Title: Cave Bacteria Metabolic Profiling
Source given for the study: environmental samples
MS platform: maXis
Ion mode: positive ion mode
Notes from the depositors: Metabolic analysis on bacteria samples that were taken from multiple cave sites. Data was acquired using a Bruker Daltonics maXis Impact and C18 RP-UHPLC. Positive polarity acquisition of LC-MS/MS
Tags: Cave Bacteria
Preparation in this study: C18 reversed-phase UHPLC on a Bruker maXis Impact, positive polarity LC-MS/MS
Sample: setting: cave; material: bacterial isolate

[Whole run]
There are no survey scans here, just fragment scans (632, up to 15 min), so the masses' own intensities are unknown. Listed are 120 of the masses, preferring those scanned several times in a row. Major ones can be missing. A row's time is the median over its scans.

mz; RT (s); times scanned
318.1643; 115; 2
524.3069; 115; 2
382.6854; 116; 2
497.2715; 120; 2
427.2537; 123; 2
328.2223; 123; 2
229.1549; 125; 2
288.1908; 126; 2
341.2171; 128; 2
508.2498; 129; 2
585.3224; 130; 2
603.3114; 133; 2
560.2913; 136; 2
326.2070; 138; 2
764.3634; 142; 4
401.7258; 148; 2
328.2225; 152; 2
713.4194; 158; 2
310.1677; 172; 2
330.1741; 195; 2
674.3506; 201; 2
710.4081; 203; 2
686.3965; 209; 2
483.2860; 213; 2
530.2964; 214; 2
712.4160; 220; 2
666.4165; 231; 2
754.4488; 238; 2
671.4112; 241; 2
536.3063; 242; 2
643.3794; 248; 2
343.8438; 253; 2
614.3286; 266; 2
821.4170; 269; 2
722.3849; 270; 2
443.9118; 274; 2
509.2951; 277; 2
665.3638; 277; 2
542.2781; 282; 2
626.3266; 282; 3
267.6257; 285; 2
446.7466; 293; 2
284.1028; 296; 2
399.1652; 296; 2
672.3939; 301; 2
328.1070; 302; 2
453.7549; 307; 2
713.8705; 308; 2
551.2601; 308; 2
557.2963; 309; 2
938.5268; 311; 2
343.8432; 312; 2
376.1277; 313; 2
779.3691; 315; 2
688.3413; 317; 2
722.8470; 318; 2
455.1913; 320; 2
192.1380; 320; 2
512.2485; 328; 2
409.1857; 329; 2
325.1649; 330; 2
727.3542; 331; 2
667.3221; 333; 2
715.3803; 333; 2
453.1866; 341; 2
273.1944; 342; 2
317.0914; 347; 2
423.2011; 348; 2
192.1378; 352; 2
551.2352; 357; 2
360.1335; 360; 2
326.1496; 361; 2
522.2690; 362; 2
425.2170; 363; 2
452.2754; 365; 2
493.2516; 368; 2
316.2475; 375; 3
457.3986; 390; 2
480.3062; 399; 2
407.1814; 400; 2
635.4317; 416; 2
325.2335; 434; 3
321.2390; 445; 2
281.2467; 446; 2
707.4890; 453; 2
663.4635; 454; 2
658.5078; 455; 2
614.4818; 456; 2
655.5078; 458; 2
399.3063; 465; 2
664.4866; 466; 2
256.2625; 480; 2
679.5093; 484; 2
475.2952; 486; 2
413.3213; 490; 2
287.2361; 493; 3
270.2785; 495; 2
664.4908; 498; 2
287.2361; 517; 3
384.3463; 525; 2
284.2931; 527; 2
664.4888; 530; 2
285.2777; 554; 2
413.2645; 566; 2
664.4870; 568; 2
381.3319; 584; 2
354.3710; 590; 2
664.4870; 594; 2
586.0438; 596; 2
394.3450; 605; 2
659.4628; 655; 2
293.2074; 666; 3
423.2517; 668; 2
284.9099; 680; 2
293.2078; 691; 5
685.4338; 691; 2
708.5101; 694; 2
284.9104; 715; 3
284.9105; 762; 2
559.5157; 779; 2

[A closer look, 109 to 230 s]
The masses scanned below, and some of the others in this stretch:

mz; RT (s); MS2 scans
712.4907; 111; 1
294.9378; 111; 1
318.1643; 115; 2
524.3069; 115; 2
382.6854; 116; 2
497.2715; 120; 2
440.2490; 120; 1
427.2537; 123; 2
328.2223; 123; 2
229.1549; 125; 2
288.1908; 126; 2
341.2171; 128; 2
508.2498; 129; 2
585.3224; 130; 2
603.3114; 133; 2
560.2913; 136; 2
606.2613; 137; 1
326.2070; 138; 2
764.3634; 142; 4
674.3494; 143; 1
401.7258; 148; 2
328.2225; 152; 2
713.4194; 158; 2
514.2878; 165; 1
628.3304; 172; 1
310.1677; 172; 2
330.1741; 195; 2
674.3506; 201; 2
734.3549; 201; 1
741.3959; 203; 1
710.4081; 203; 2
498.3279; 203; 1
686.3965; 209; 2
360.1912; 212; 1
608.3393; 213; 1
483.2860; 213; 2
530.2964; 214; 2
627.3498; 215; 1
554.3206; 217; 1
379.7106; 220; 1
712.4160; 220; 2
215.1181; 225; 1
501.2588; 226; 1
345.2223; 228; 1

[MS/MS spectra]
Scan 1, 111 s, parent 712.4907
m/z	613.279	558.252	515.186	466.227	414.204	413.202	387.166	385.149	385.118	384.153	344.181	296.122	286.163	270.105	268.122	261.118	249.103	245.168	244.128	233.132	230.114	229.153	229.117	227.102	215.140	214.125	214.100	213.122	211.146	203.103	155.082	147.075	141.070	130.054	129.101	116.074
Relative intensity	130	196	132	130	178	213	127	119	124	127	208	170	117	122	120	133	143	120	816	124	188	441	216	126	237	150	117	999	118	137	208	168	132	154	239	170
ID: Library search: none. No formula scored well. Small ions: 147.075 C5H11N2O3+, 141.070 C11H9+.

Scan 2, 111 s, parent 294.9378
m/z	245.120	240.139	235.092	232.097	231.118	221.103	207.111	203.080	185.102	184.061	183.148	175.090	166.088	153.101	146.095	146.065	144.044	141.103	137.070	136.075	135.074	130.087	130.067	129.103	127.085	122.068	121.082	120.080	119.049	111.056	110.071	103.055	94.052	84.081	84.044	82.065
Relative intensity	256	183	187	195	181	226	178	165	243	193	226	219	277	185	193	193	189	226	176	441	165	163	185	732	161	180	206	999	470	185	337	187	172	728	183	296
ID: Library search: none. No formula scored well. Small ions: 84.081 C5H10N+. Commonly read as 84.081 (lysine or pipecolate immonium), though other structures fit.

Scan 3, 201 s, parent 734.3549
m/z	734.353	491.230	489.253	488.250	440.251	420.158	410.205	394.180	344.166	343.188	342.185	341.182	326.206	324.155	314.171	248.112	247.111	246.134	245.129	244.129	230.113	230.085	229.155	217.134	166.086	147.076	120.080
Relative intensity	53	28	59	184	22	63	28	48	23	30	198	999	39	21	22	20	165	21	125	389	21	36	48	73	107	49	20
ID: Ion C34H52N7O9S+, likely [M+H]+ of C34H51N7O9S; structure open.
Assigned peaks: 147.076 C5H11N2O3+; 217.134 C13H17N2O+; 229.155 C11H21N2O3+; 734.353 C34H52N7O9S+ (precursor)

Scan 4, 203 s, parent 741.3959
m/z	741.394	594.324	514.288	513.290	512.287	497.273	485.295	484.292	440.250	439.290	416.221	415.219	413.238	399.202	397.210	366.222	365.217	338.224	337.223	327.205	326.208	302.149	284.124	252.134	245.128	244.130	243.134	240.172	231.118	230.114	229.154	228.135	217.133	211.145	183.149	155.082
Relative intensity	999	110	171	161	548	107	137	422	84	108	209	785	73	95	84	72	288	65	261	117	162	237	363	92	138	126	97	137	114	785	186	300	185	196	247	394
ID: Ion C36H53N8O9+, likely [M+H]+ of C36H52N8O9; structure open. This scan alone may not settle the call.
Ranked candidates for C36H52N8O9 [M+H]+: CCC(C)C(NC(=O)C1CCCN1C(=O)CNC(=O)C1CCCN1C(=O)C(N)Cc1ccccc1)C(=O)N1CCCC1C(=O)NC(CC(N)=O)C(=O)O (0.45); something else (0.55)
Assigned peaks: 155.082 C7H11N2O2+; 183.149 C10H19N2O+; 211.145 C11H19N2O2+; 217.133 C13H17N2O+; 228.135 C10H18N3O3+; 240.172 C12H22N3O2+; 252.134 C12H18N3O3+; 741.394 C36H53N8O9+ (precursor)

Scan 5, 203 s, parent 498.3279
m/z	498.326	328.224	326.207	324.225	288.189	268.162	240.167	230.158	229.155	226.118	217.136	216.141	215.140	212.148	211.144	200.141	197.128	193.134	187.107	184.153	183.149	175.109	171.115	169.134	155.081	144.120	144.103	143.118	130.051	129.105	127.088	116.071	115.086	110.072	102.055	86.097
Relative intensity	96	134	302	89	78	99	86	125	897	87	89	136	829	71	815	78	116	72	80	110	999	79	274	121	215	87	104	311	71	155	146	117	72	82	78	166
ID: Ion C24H44N5O6+, likely [M+H]+ of C24H43N5O6; structure open. This scan alone may not settle the call.
Assigned peaks: 86.097 C5H12N+; 102.055 C4H8NO2+; 110.072 C5H8N3+; 115.086 C5H11N2O+; 116.071 C5H10NO2+; 127.088 C6H11N2O+; 130.051 C5H8NO3+; 143.118 C7H15N2O+; 144.103 C7H14NO2+; 155.081 C7H11N2O2+; 169.134 C9H17N2O+; 171.115 C8H15N2O2+; 175.109 C7H15N2O3+; 183.149 C10H19N2O+; 187.107 C8H15N2O3+; 193.134 C11H17N2O+; 197.128 C10H17N2O2+; 211.144 C11H19N2O2+; 215.140 C10H19N2O3+; 217.136 C13H17N2O+; 226.118 C10H16N3O3+; 229.155 C11H21N2O3+; 240.167 C7H22N5O4+; 268.162 C8H22N5O5+; 288.189 C13H26N3O4+; 498.326 C24H44N5O6+ (precursor)

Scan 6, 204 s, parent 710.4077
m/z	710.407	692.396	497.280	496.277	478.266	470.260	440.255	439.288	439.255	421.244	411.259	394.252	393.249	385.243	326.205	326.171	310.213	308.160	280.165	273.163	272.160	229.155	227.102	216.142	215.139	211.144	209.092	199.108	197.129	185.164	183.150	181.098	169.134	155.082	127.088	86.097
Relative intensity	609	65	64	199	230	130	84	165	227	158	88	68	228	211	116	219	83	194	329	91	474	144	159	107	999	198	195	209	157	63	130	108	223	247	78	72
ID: Tentatively CC(C)CC(NC(=O)C(NC(=O)C1CCCN1C(=O)C(N)CCC(=O)O)C(C)C)C(=O)NCC(=O)N1CCCC1C(=O)NC(C(=O)O)C(C)C or a related isomer (C33H55N7O10, [M+H]+). Likely class: Polypeptides.
Assigned peaks: 86.097 C5H12N+; 127.088 C6H11N2O+; 155.082 C7H11N2O2+; 169.134 C9H17N2O+; 181.098 C9H13N2O2+; 183.150 C10H19N2O+; 197.129 C10H17N2O2+; 199.108 C9H15N2O3+; 209.092 C10H13N2O3+; 211.144 C11H19N2O2+; 215.139 C10H19N2O3+; 229.155 C11H21N2O3+; 280.165 C14H22N3O3+; 310.213 C16H28N3O3+; 692.396 C33H54N7O9+ loss of H2O; 710.407 C33H56N7O10+ (precursor)

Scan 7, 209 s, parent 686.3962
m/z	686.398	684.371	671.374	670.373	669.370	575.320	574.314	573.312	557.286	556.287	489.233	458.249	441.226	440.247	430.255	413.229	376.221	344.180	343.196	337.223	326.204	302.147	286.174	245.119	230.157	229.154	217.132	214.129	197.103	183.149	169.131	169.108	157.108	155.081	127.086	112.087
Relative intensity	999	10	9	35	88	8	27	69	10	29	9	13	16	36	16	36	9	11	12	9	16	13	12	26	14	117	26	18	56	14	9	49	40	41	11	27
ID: Tentatively CCC(C)C(NC(=O)C1CCCN1C(=O)C(Cc1ccccc1)NC(=O)C1CCCN1C(=O)CNC(=O)C(N)CCCNC(=N)N)C(=O)O or a related isomer (C33H51N9O7, [M+H]+). Likely class: Polypeptides.
Assigned peaks: 112.087 C5H10N3+; 127.086 C6H11N2O+; 157.108 C6H13N4O+; 169.108 C7H13N4O+; 183.149 C10H19N2O+; 214.129 C8H16N5O2+; 217.132 C13H17N2O+; 669.370 C33H49N8O7+ loss of NH3; 686.398 C33H52N9O7+ (precursor)

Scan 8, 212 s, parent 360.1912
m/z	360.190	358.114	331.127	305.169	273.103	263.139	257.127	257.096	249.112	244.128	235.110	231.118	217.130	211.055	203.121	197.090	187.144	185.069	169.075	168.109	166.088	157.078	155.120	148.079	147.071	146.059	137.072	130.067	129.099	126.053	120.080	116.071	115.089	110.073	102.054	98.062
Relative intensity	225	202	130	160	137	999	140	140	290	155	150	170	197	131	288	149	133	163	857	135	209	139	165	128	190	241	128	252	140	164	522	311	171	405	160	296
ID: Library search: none. Formula candidates: C19H26N3O4+, score 0.34. Small ions: 116.071 C5H10NO2+, 115.089 C5H11N2O+, 102.054 C4H8NO2+, 98.062 C5H8NO+.

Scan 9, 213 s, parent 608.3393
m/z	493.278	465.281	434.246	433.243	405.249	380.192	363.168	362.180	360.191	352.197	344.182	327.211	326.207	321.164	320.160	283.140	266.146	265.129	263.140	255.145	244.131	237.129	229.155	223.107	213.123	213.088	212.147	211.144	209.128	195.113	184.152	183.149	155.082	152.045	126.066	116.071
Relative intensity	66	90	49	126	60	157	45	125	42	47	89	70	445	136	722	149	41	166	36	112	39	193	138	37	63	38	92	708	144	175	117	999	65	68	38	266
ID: Ion C28H46N7O8+, likely [M+H]+ of C28H45N7O8; structure open.
Assigned peaks: 116.071 C5H10NO2+; 152.045 C6H6N3O2+; 155.082 C7H11N2O2+; 183.149 C10H19N2O+; 195.113 C10H15N2O2+; 209.128 C11H17N2O2+; 211.144 C11H19N2O2+; 213.123 C10H17N2O3+; 229.155 C11H21N2O3+; 266.146 C8H20N5O5+; 363.168 C17H23N4O5+

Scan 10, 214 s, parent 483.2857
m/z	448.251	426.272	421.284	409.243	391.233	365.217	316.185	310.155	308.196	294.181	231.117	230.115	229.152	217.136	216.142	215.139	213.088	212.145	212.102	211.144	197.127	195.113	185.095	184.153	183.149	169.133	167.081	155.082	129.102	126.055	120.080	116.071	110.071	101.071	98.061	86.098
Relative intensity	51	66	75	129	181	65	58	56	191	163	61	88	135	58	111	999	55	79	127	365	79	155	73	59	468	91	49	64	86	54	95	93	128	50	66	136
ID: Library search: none. No formula scored well. Small ions: 116.071 C5H10NO2+, 86.098 C5H12N+.

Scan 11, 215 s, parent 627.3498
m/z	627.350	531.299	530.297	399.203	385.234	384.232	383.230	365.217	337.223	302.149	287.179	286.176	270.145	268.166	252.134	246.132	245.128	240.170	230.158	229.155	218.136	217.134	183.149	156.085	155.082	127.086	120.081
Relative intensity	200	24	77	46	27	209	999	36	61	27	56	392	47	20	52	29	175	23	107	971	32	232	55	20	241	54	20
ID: [M+H]+ of C32H46N6O7; probably Isoleucine, L-prolyl-phenylalanyl-prolylglycyl-prolyl-, CCC(C)C(NC(=O)C1CCCN1C(=O)CNC(=O)C1CCCN1C(=O)C(Cc1ccccc1)NC(=O)C1CCCN1)C(=O)O or a near isomer. Likely class: Polypeptides.
Assigned peaks: 127.086 C6H11N2O+; 155.082 C7H11N2O2+; 183.149 C10H19N2O+; 217.134 C13H17N2O+; 229.155 C11H21N2O3+; 245.128 C14H17N2O2+; 252.134 C12H18N3O3+; 270.145 C12H20N3O4+; 286.176 C13H24N3O4+; 530.297 C27H40N5O6+ loss of C5H7NO; 627.350 C32H47N6O7+ (precursor)

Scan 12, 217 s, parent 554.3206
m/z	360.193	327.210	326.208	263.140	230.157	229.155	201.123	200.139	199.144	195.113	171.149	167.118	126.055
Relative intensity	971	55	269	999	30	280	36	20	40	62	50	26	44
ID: Ion C26H44N5O8+, likely [M+H]+ of C26H43N5O8; structure open. Likely class: Polypeptides. This scan alone may not settle the call.
Ranked candidates for C26H43N5O8 [M+H]+: CCC(C)C(NC(=O)C1CCCN1C(=O)C1CCCN1C(=O)C(NC(=O)C(N)CC(=O)O)C(C)CC)C(=O)O (in silico) (0.07); CCC(C)C(NC(=O)C(N)CC(=O)O)C(=O)N1CCCC1C(=O)N1CCCC1C(=O)NC(CC(C)C)C(=O)O (in silico) (0.03); something else (0.90)
Assigned peaks: 126.055 C6H8NO2+; 171.149 C9H19N2O+; 195.113 C10H15N2O2+; 199.144 C10H19N2O2+; 229.155 C11H21N2O3+; 263.140 C14H19N2O3+; 326.208 C16H28N3O4+

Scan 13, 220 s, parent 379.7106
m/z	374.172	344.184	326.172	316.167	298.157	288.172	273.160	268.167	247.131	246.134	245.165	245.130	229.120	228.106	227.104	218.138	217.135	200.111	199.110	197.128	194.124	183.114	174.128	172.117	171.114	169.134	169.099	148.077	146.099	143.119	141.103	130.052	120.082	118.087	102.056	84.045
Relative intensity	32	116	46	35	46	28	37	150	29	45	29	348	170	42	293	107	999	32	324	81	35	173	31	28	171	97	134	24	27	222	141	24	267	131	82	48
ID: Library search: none. No formula scored well. Small ions: 118.087 C5H12NO2+, 102.056 C4H8NO2+.

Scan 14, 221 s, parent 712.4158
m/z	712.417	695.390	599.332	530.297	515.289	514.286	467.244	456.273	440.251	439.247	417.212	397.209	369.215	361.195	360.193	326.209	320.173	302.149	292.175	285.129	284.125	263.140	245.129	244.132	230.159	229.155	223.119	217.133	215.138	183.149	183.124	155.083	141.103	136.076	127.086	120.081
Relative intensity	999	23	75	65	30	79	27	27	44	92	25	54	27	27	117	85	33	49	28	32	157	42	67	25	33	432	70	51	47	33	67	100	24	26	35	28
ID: Best ion formula, uncertain: C33H56N7O10+. What was isolated is the M+2 isotope of that ion.

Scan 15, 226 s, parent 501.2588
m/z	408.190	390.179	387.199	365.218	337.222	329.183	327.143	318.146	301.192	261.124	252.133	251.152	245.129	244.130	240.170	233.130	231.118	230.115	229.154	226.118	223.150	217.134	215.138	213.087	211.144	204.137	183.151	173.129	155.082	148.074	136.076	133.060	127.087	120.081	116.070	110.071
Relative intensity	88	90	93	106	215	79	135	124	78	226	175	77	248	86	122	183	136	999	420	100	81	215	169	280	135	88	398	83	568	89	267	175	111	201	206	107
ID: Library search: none. No formula scored well. Small ions: 116.070 C5H10NO2+.

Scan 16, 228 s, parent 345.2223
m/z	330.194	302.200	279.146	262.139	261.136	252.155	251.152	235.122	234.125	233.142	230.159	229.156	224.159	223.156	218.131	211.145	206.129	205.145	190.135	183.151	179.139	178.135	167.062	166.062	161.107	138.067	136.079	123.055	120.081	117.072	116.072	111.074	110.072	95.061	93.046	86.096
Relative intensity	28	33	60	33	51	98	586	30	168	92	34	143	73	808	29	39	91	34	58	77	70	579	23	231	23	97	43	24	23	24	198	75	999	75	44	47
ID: Likely magnesium adduct ion: MgC13H34N2O5Na+.

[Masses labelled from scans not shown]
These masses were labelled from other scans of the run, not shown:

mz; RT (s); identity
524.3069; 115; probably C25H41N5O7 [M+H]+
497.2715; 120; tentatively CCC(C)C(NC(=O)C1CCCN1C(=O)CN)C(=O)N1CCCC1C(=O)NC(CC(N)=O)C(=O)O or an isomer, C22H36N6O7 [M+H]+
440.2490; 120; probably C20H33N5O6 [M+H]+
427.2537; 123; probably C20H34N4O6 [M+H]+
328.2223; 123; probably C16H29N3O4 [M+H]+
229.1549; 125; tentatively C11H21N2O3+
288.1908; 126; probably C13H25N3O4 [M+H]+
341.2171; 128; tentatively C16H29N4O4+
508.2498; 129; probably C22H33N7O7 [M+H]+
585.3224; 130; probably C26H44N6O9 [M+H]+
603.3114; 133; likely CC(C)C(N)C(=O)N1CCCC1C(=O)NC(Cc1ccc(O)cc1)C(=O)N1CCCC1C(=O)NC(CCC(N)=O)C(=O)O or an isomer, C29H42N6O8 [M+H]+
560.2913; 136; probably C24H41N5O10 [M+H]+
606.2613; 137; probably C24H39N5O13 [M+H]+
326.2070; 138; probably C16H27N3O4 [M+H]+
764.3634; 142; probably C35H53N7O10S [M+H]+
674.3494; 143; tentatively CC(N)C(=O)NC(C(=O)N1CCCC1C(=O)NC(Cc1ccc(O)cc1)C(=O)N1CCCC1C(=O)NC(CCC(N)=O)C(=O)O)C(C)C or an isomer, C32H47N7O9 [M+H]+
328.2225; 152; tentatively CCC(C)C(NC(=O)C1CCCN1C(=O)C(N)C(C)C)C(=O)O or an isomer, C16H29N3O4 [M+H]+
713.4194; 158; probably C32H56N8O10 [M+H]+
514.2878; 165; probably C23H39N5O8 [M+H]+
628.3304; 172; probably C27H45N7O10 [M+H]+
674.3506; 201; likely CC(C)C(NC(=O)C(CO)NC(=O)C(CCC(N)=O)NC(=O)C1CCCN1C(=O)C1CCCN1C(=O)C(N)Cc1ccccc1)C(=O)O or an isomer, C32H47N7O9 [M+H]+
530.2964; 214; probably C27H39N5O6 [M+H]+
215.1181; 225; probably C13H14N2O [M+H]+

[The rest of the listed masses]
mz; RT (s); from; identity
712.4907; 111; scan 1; not assigned
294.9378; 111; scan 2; not assigned
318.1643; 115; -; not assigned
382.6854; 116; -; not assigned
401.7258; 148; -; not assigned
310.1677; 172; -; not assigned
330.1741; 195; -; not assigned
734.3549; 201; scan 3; probably C34H51N7O9S [M+H]+
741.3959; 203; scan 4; probably C36H52N8O9 [M+H]+
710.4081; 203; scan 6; tentatively CC(C)CC(NC(=O)C(NC(=O)C1CCCN1C(=O)C(N)CCC(=O)O)C(C)C)C(=O)NCC(=O)N1CCCC1C(=O)NC(C(=O)O)C(C)C or an isomer, C33H55N7O10 [M+H]+
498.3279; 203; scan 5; probably C24H43N5O6 [M+H]+
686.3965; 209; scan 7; tentatively CCC(C)C(NC(=O)C1CCCN1C(=O)C(Cc1ccccc1)NC(=O)C1CCCN1C(=O)CNC(=O)C(N)CCCNC(=N)N)C(=O)O or an isomer, C33H51N9O7 [M+H]+
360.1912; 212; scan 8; not assigned
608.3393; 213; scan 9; probably C28H45N7O8 [M+H]+
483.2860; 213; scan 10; not assigned
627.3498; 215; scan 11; likely Isoleucine, L-prolyl-phenylalanyl-prolylglycyl-prolyl- or an isomer, C32H46N6O7 [M+H]+
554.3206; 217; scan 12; probably C26H43N5O8 [M+H]+
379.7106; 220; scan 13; not assigned
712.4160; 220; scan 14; perhaps an isotope peak of C33H56N7O10+
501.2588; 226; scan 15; not assigned
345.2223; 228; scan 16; probably a magnesium adduct ion